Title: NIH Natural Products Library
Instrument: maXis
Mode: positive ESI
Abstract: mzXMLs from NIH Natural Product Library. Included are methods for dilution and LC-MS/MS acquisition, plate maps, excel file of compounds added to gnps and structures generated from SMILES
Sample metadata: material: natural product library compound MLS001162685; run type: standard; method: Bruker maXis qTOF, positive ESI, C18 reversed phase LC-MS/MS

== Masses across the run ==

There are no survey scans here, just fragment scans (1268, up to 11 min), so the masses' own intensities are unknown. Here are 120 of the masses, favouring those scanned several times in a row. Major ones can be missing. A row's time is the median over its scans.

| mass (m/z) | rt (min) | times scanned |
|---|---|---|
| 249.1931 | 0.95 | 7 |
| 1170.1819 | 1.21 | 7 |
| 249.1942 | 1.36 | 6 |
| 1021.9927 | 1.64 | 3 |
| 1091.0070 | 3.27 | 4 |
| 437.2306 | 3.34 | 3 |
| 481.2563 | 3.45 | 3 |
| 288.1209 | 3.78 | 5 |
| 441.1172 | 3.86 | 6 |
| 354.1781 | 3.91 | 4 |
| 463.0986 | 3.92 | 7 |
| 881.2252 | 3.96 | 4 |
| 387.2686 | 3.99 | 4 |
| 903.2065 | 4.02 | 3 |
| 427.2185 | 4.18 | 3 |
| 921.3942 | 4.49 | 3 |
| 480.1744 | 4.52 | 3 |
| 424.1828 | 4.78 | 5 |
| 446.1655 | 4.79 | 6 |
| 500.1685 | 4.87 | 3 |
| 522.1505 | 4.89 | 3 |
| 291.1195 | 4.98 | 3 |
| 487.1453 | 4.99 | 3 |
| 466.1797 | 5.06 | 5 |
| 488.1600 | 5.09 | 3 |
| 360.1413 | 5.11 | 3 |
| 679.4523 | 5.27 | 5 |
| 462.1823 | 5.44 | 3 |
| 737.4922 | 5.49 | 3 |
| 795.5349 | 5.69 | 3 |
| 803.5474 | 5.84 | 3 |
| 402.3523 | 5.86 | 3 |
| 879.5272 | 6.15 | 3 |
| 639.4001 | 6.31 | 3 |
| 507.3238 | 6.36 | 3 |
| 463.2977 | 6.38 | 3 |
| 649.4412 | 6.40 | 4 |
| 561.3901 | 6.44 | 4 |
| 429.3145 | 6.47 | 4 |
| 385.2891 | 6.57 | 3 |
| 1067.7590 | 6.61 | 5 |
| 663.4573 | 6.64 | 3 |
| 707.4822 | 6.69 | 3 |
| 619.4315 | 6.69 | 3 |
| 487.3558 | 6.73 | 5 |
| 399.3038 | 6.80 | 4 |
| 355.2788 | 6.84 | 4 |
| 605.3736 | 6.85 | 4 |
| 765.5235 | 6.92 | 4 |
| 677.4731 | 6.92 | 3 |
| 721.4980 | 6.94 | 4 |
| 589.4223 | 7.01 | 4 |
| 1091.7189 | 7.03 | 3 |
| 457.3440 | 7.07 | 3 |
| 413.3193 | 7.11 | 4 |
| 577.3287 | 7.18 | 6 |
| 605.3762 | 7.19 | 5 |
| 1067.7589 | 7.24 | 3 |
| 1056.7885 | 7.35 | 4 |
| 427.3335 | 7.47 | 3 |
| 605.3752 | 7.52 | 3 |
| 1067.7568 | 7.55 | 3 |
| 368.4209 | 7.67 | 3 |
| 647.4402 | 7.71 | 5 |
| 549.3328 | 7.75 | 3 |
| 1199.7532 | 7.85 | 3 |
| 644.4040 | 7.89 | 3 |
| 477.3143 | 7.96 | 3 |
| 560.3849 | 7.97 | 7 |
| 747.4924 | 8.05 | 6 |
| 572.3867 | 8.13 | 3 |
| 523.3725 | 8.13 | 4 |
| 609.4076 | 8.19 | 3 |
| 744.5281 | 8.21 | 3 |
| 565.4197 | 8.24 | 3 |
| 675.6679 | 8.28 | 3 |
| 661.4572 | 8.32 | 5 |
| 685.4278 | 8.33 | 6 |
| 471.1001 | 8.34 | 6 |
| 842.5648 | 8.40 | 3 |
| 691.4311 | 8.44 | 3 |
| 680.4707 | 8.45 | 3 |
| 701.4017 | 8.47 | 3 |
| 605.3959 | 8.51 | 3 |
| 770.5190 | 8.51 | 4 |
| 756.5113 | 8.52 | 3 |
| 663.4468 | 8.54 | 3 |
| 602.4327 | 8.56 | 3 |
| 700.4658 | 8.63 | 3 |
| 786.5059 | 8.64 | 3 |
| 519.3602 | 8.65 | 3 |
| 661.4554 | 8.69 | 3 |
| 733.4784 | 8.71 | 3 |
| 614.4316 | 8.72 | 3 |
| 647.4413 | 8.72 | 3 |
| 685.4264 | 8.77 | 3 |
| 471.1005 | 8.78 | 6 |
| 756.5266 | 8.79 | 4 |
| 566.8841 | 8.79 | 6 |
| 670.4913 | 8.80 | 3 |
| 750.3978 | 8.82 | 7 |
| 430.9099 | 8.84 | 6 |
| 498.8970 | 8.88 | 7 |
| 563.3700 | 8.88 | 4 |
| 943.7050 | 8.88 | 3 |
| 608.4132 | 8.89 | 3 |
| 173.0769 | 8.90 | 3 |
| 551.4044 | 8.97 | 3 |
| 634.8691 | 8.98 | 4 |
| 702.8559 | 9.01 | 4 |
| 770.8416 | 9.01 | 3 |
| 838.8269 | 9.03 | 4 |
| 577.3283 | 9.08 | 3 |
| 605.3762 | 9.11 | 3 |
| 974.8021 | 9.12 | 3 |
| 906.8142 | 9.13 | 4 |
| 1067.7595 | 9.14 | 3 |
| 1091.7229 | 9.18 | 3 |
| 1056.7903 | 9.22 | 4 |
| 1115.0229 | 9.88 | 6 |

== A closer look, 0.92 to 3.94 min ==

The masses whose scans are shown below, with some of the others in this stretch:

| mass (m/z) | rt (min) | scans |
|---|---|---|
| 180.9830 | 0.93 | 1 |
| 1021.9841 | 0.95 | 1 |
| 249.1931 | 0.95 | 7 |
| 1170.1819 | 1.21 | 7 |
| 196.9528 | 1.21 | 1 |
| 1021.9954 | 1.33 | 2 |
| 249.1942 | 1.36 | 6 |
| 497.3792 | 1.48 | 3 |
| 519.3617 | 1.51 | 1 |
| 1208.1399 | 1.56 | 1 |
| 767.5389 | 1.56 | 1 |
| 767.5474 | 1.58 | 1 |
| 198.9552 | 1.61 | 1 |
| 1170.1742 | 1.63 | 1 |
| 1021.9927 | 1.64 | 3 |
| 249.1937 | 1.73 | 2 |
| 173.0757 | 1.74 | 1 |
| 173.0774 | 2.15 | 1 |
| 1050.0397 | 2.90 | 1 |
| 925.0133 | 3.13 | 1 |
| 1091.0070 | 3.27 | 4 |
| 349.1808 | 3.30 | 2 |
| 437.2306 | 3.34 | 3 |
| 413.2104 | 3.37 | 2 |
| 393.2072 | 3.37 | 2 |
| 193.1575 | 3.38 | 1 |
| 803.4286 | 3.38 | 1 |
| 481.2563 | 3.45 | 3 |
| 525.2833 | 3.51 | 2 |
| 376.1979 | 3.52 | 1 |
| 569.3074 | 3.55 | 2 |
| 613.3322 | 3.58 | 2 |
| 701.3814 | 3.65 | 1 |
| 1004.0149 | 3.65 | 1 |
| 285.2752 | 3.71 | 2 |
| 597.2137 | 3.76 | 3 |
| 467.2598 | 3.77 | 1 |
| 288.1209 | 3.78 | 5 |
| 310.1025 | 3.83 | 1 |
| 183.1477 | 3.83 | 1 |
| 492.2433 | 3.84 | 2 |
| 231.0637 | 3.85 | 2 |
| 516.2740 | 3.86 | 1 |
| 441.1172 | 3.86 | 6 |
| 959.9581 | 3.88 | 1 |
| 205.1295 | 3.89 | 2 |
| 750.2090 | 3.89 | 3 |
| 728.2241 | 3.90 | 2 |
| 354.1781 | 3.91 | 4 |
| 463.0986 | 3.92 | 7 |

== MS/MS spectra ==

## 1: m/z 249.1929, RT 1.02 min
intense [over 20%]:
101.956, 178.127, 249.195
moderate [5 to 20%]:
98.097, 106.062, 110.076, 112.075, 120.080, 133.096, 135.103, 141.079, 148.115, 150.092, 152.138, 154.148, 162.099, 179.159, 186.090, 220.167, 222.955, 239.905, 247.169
Low-mass fragments fit 133.096 C5H13N2O2+, 98.097 C6H12N+.

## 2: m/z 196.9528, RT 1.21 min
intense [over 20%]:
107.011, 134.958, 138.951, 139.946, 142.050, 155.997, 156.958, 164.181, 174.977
Tentative composition C2H6NaO5S2+. This ion alone may not settle the call. Much of the strong signal is not assigned to this ion.

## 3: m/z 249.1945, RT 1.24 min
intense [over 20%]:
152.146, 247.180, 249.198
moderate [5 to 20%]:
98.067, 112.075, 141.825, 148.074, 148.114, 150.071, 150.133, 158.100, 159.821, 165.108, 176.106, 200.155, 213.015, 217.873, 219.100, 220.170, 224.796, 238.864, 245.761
Tentative composition C15H25N2O+. This scan alone may not settle the call. Much of the strong signal is not assigned to this ion.

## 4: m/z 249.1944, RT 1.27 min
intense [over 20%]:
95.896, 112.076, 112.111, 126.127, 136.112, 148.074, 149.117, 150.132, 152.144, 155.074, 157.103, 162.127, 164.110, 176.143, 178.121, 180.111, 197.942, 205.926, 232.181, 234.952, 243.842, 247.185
Tentative composition C15H25N2O+. This scan alone may not settle the call.

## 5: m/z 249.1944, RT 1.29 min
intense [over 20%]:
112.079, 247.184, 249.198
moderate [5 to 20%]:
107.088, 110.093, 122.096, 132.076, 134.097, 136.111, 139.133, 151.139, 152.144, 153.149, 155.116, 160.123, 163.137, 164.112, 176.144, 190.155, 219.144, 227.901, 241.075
Tentative composition C15H25N2O+.

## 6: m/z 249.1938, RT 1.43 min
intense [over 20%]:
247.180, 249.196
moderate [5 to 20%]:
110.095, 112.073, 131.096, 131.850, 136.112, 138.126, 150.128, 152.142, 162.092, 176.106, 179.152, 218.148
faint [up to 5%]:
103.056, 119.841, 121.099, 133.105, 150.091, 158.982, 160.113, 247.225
Tentative composition C15H25N2O+.

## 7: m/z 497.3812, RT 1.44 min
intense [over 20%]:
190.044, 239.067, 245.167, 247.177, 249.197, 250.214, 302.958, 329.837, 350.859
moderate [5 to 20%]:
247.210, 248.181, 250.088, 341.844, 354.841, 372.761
Tentative composition C30H49N4O2+. This ion alone may not settle the call.

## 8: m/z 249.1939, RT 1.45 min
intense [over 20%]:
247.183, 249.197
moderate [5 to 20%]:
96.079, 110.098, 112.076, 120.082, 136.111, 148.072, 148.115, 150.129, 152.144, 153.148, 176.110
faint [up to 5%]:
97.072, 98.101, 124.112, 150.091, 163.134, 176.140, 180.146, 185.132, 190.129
Tentative composition C15H25N2O+.

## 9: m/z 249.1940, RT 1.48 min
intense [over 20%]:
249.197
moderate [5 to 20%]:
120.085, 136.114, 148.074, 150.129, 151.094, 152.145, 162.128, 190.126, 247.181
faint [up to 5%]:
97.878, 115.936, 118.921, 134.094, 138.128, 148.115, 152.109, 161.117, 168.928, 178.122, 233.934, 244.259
Tentative composition C15H25N2O+.

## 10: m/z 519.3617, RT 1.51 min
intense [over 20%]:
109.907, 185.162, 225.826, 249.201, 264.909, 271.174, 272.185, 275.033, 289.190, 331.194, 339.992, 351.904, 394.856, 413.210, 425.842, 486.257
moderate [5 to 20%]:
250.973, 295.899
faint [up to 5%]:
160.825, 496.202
Tentative composition C30H48N4NaO2+. This ion alone may not settle the call. Much of the strong signal is not assigned to this ion.

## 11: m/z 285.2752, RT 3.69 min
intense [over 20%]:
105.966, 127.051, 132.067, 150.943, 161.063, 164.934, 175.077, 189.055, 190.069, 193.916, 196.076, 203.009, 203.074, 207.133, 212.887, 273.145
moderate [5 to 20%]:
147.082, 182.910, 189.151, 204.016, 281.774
Tentative composition C18H37O2+. This scan alone may not settle the call. Much of the strong signal is not assigned to this ion.

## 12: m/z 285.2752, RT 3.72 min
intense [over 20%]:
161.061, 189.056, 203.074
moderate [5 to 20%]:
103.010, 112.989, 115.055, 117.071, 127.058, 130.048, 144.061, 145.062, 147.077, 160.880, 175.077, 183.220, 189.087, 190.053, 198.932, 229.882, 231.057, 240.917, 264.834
Tentative composition C18H37O2+. This scan alone may not settle the call. Much of the strong signal is not assigned to this ion.

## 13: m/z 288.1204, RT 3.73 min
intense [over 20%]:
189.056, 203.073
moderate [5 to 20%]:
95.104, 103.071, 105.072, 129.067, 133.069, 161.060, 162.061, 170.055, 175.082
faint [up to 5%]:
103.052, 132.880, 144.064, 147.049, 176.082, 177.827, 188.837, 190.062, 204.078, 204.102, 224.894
Ion formula C16H18NO4+; adduct and structure open. Confidence 1.00. Class: Coumarins and derivatives.
Peak formulas, by exact mass:
  204.102: C12H14NO2+ (C4H4O2 lost)
  203.073: C12H11O3+ (C4H7NO lost)
  189.056: C11H9O3+ (C5H9NO lost)
  161.060: C10H9O2+ (C6H9NO2 lost)
  105.072: C8H9+ (C8H9NO4 lost)

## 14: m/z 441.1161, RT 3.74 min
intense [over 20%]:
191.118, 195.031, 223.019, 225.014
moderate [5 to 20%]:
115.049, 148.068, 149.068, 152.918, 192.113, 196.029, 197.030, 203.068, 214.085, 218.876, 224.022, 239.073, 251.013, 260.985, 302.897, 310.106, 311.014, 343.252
[M+H]+ of C23H21ClN2O5, probably Cc1c(CC(=O)N2CC3CC(C2)c2cccc(=O)n2C3)c(=O)oc2cc(O)c(Cl)cc12. Confidence 0.82.
Peak formulas, by exact mass:
  310.106: C18H16NO4+ (C5H6ClNO lost)
  251.013: C12H8ClO4+ (*C(=O)Cc1c(C)c2cc(Cl)c(O)cc2oc1=O)
  203.068: C7H11N2O5+
  191.118: C11H15N2O+ (*N1CC2CC(C1)c1cccc(=O)n1C2)
  115.049: C4H7N2O2+
Structure candidates for C23H21ClN2O5 [M+H]+, most likely first:
  Cc1c(CC(=O)N2CC3CC(C2)c2cccc(=O)n2C3)c(=O)oc2cc(O)c(Cl)cc12 0.82
  not listed 0.18

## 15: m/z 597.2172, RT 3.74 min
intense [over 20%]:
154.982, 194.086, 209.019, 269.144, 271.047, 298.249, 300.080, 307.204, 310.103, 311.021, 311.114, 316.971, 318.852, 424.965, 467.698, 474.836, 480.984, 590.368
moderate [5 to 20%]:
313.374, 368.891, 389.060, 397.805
C32H34N2NaO8+; most likely C16H17NO4 as [2M+Na]+. No structure assigned. Confidence 0.93. Class: Coumarins and derivatives. This ion alone may not settle the call.
Peak formulas, by exact mass:
  389.060: C20H14NaO7+

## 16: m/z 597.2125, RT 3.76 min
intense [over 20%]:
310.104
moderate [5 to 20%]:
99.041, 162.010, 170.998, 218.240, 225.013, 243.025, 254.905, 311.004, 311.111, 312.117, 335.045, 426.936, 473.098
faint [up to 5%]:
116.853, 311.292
C32H34N2NaO8+; most likely C16H17NO4 as [2M+Na]+. No structure assigned. Confidence 0.90. Class: Coumarins and derivatives. This ion alone may not settle the call.
Peak formulas, by exact mass:
  310.104: C16H17NNaO4+
  99.041: C3H8NaO2+

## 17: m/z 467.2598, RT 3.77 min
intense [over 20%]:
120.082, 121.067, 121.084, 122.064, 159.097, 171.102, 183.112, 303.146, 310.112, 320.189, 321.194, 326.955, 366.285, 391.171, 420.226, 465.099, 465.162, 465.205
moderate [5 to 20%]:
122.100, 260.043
C26H35N4O4+; most likely C26H34N4O4 as [M+H]+. No structure assigned. This scan alone may not settle the call. Confidence 0.80.
Peak formulas, by exact mass:
  420.226: C25H30N3O3+ (CH5NO lost)
  310.112: C18H16NO4+ (C8H19N3 lost)
  303.146: C15H19N4O3+ (C11H16O lost)
  183.112: C9H15N2O2+
  171.102: C9H15O3+
  121.067: C8H9O+
  120.082: C8H10N+
Structure candidates for C26H34N4O4 [M+H]+, most likely first:
  COc1ccccc1CNC(=O)C(C)NC(=O)C1CCN(C(=O)C(N)Cc2ccccc2)CC1 0.15
  COc1ccc(CNC(=O)C(C)NC(=O)C2CCN(C(=O)C(N)Cc3ccccc3)CC2)cc1 0.10
  not listed 0.75

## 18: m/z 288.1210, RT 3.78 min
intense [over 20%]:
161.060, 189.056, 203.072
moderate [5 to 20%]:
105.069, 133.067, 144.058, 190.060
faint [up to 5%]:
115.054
Comes out with scan 15, and the two masses fit one molecule, C16H17NO4, as [2M+Na]+ there and [M+H]+ here. Putatively N-cyclopropyl-3-(7-hydroxy-4-methyl-2-oxo-2H-chromen-3-yl)propanamide (C16H17NO4, [M+H]+): Cc1c(CCC(=O)NC2CC2)c(=O)oc2cc(O)ccc12 Stereochemistry is not determined. (Phenylpropanoids and polyketides > Coumarins and derivatives).
Peak formulas, by exact mass:
  203.072: C12H11O3+ (*CCc1c(C)c2ccc(O)cc2oc1=O)
  189.056: C11H9O3+ (*Cc1c(C)c2ccc(O)cc2oc1=O)
  161.060: C10H9O2+ (C6H9NO2 lost)
  133.067: C9H9O+ (C7H9NO3 lost)
  115.054: C9H7+ (C7H11NO4 lost)
  105.069: C8H9+ (C8H9NO4 lost)

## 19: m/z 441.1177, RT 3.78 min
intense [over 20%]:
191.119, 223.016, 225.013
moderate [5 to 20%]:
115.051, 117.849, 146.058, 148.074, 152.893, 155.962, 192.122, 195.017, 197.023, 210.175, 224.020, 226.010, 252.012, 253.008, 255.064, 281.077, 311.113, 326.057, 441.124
C23H22ClN2O5+; most likely C23H21ClN2O5 as [M+H]+. No structure assigned. Confidence 0.94. Class: Lupin alkaloids.
Peak formulas, by exact mass:
  441.124: precursor
  326.057: C18H13ClNO3+ (C5H9NO2 lost)
  281.077: C18H14ClO+ (C5H8N2O4 lost)
  255.064: C15H11O4+ (C8H11ClN2O lost)
  115.051: C4H7N2O2+

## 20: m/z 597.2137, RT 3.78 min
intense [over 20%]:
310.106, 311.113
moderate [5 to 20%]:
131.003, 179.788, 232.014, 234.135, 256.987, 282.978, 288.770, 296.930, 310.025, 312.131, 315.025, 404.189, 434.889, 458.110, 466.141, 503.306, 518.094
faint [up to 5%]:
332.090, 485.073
Comes out with scan 18, and the two masses fit one molecule, C16H17NO4, as [M+H]+ there and [2M+Na]+ here. The ion is then C32H34N2NaO8+.
Peak formulas, by exact mass:
  234.135: C10H20NO5+

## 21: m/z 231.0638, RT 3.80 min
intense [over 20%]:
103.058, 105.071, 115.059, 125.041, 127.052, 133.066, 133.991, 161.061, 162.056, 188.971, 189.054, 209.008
Tentative composition C13H11O4+. May be an in-source fragment.

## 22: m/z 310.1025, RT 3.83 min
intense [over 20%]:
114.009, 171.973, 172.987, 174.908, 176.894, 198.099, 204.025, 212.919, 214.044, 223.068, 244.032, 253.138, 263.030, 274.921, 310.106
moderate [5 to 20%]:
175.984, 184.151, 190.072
Comes out with scan 18, and together they fit one molecule, C16H17NO4, as [M+H]+ there and [M+Na]+ here. The ion is then C16H17NNaO4+.

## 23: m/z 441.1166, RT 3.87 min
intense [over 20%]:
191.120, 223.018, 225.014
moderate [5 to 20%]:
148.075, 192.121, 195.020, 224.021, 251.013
C23H22ClN2O5+; most likely C23H21ClN2O5 as [M+H]+. No structure assigned. Confidence 0.97. Class: Lupin alkaloids.
Peak formulas, by exact mass:
  251.013: C12H8ClO4+ (C11H14N2O lost)
  148.075: C9H10NO+

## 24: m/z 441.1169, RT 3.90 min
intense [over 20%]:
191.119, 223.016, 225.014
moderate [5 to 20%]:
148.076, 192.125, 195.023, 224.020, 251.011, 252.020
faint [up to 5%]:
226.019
[M+H]+ of C23H21ClN2O5; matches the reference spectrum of Cc1c(CC(=O)N2CC3CC(C2)c2cccc(=O)n2C3)c(=O)oc2cc(O)c(Cl)cc12. Belongs to Alkaloids and derivatives / Lupin alkaloids.
Peak formulas, by exact mass:
  252.020: C15H7ClNO+ (C8H15NO4 lost)
  148.076: C9H10NO+

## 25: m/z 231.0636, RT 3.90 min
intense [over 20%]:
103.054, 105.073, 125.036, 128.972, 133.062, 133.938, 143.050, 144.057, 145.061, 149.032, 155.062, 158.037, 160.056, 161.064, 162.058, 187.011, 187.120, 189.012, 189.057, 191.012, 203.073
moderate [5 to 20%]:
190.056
Tentative composition C13H11O4+. Much of the strong signal is not assigned to this ion.

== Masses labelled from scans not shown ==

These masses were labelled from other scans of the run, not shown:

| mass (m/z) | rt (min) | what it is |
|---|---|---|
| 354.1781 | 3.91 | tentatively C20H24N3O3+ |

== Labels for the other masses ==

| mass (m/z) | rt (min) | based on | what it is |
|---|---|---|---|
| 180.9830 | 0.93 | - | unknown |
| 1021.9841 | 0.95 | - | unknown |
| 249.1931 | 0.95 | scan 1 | unknown |
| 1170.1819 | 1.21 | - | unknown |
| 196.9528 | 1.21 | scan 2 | tentatively C2H6NaO5S2+ (the spectrum may be mixed) |
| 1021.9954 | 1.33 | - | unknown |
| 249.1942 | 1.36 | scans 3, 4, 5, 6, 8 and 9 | tentatively C15H25N2O+ (the spectrum may be mixed) |
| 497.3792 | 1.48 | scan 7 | tentatively C30H49N4O2+ |
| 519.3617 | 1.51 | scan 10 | tentatively C30H48N4NaO2+ (the spectrum may be mixed) |
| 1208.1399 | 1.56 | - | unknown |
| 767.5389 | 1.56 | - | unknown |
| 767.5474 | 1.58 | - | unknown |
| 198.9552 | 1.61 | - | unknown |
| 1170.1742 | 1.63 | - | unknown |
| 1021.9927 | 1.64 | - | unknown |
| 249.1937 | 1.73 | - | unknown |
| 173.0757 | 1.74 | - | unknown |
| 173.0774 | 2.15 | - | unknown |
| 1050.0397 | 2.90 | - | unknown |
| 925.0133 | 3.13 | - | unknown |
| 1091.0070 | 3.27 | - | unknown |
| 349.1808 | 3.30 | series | probably an ethoxylated polymer, one of a series 44.026 Da apart in neutral mass |
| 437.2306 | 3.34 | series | probably an ethoxylated polymer, one of a series 44.026 Da apart in neutral mass |
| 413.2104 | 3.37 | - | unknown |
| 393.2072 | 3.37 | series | probably an ethoxylated polymer, one of a series 44.026 Da apart in neutral mass |
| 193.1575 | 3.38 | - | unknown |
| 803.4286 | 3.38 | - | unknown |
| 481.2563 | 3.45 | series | probably an ethoxylated polymer, one of a series 44.026 Da apart in neutral mass |
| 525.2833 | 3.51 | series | probably an ethoxylated polymer, one of a series 44.026 Da apart in neutral mass |
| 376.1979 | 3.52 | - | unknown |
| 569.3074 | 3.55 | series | probably an ethoxylated polymer, one of a series 44.026 Da apart in neutral mass |
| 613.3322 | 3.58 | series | probably an ethoxylated polymer, one of a series 44.026 Da apart in neutral mass |
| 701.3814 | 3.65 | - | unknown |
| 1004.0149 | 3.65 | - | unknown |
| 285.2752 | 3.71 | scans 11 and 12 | tentatively C18H37O2+ (the spectrum may be mixed) |
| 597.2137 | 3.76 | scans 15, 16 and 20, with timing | probably [2M+Na]+ of the molecule that gives 288.1209 (C16H17NO4) |
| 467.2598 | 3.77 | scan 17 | probably C26H34N4O4 [M+H]+ |
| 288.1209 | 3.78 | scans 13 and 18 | putatively N-cyclopropyl-3-(7-hydroxy-4-methyl-2-oxo-2H-chromen-3-yl)propanamide, C16H17NO4 [M+H]+ |
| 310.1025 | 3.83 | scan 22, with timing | probably [M+Na]+ of the molecule that gives 288.1209 (C16H17NO4) |
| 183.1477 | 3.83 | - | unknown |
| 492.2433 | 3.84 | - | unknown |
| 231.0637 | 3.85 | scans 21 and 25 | tentatively C13H11O4+ |
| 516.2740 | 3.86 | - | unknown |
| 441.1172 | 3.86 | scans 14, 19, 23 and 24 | likely Cc1c(CC(=O)N2CC3CC(C2)c2cccc(=O)n2C3)c(=O)oc2cc(O)c(Cl)cc12, C23H21ClN2O5 [M+H]+ |
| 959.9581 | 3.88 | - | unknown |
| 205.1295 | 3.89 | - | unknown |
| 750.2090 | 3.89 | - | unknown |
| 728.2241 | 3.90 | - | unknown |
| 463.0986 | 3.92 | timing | probably [M+Na]+ of the molecule that gives 441.1172 (C23H21ClN2O5) |

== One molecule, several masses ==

- At 3.78 min, 3 masses probably come from one molecule, putatively N-cyclopropyl-3-(7-hydroxy-4-methyl-2-oxo-2H-chromen-3-yl)propanamide (C16H17NO4): 288.1209 [M+H]+, 310.1025 [M+Na]+ and 597.2137 [2M+Na]+.
- At 3.86 min, 2 masses probably come from one molecule, likely Cc1c(CC(=O)N2CC3CC(C2)c2cccc(=O)n2C3)c(=O)oc2cc(O)c(Cl)cc12 (C23H21ClN2O5): 441.1172 [M+H]+ and 463.0986 [M+Na]+.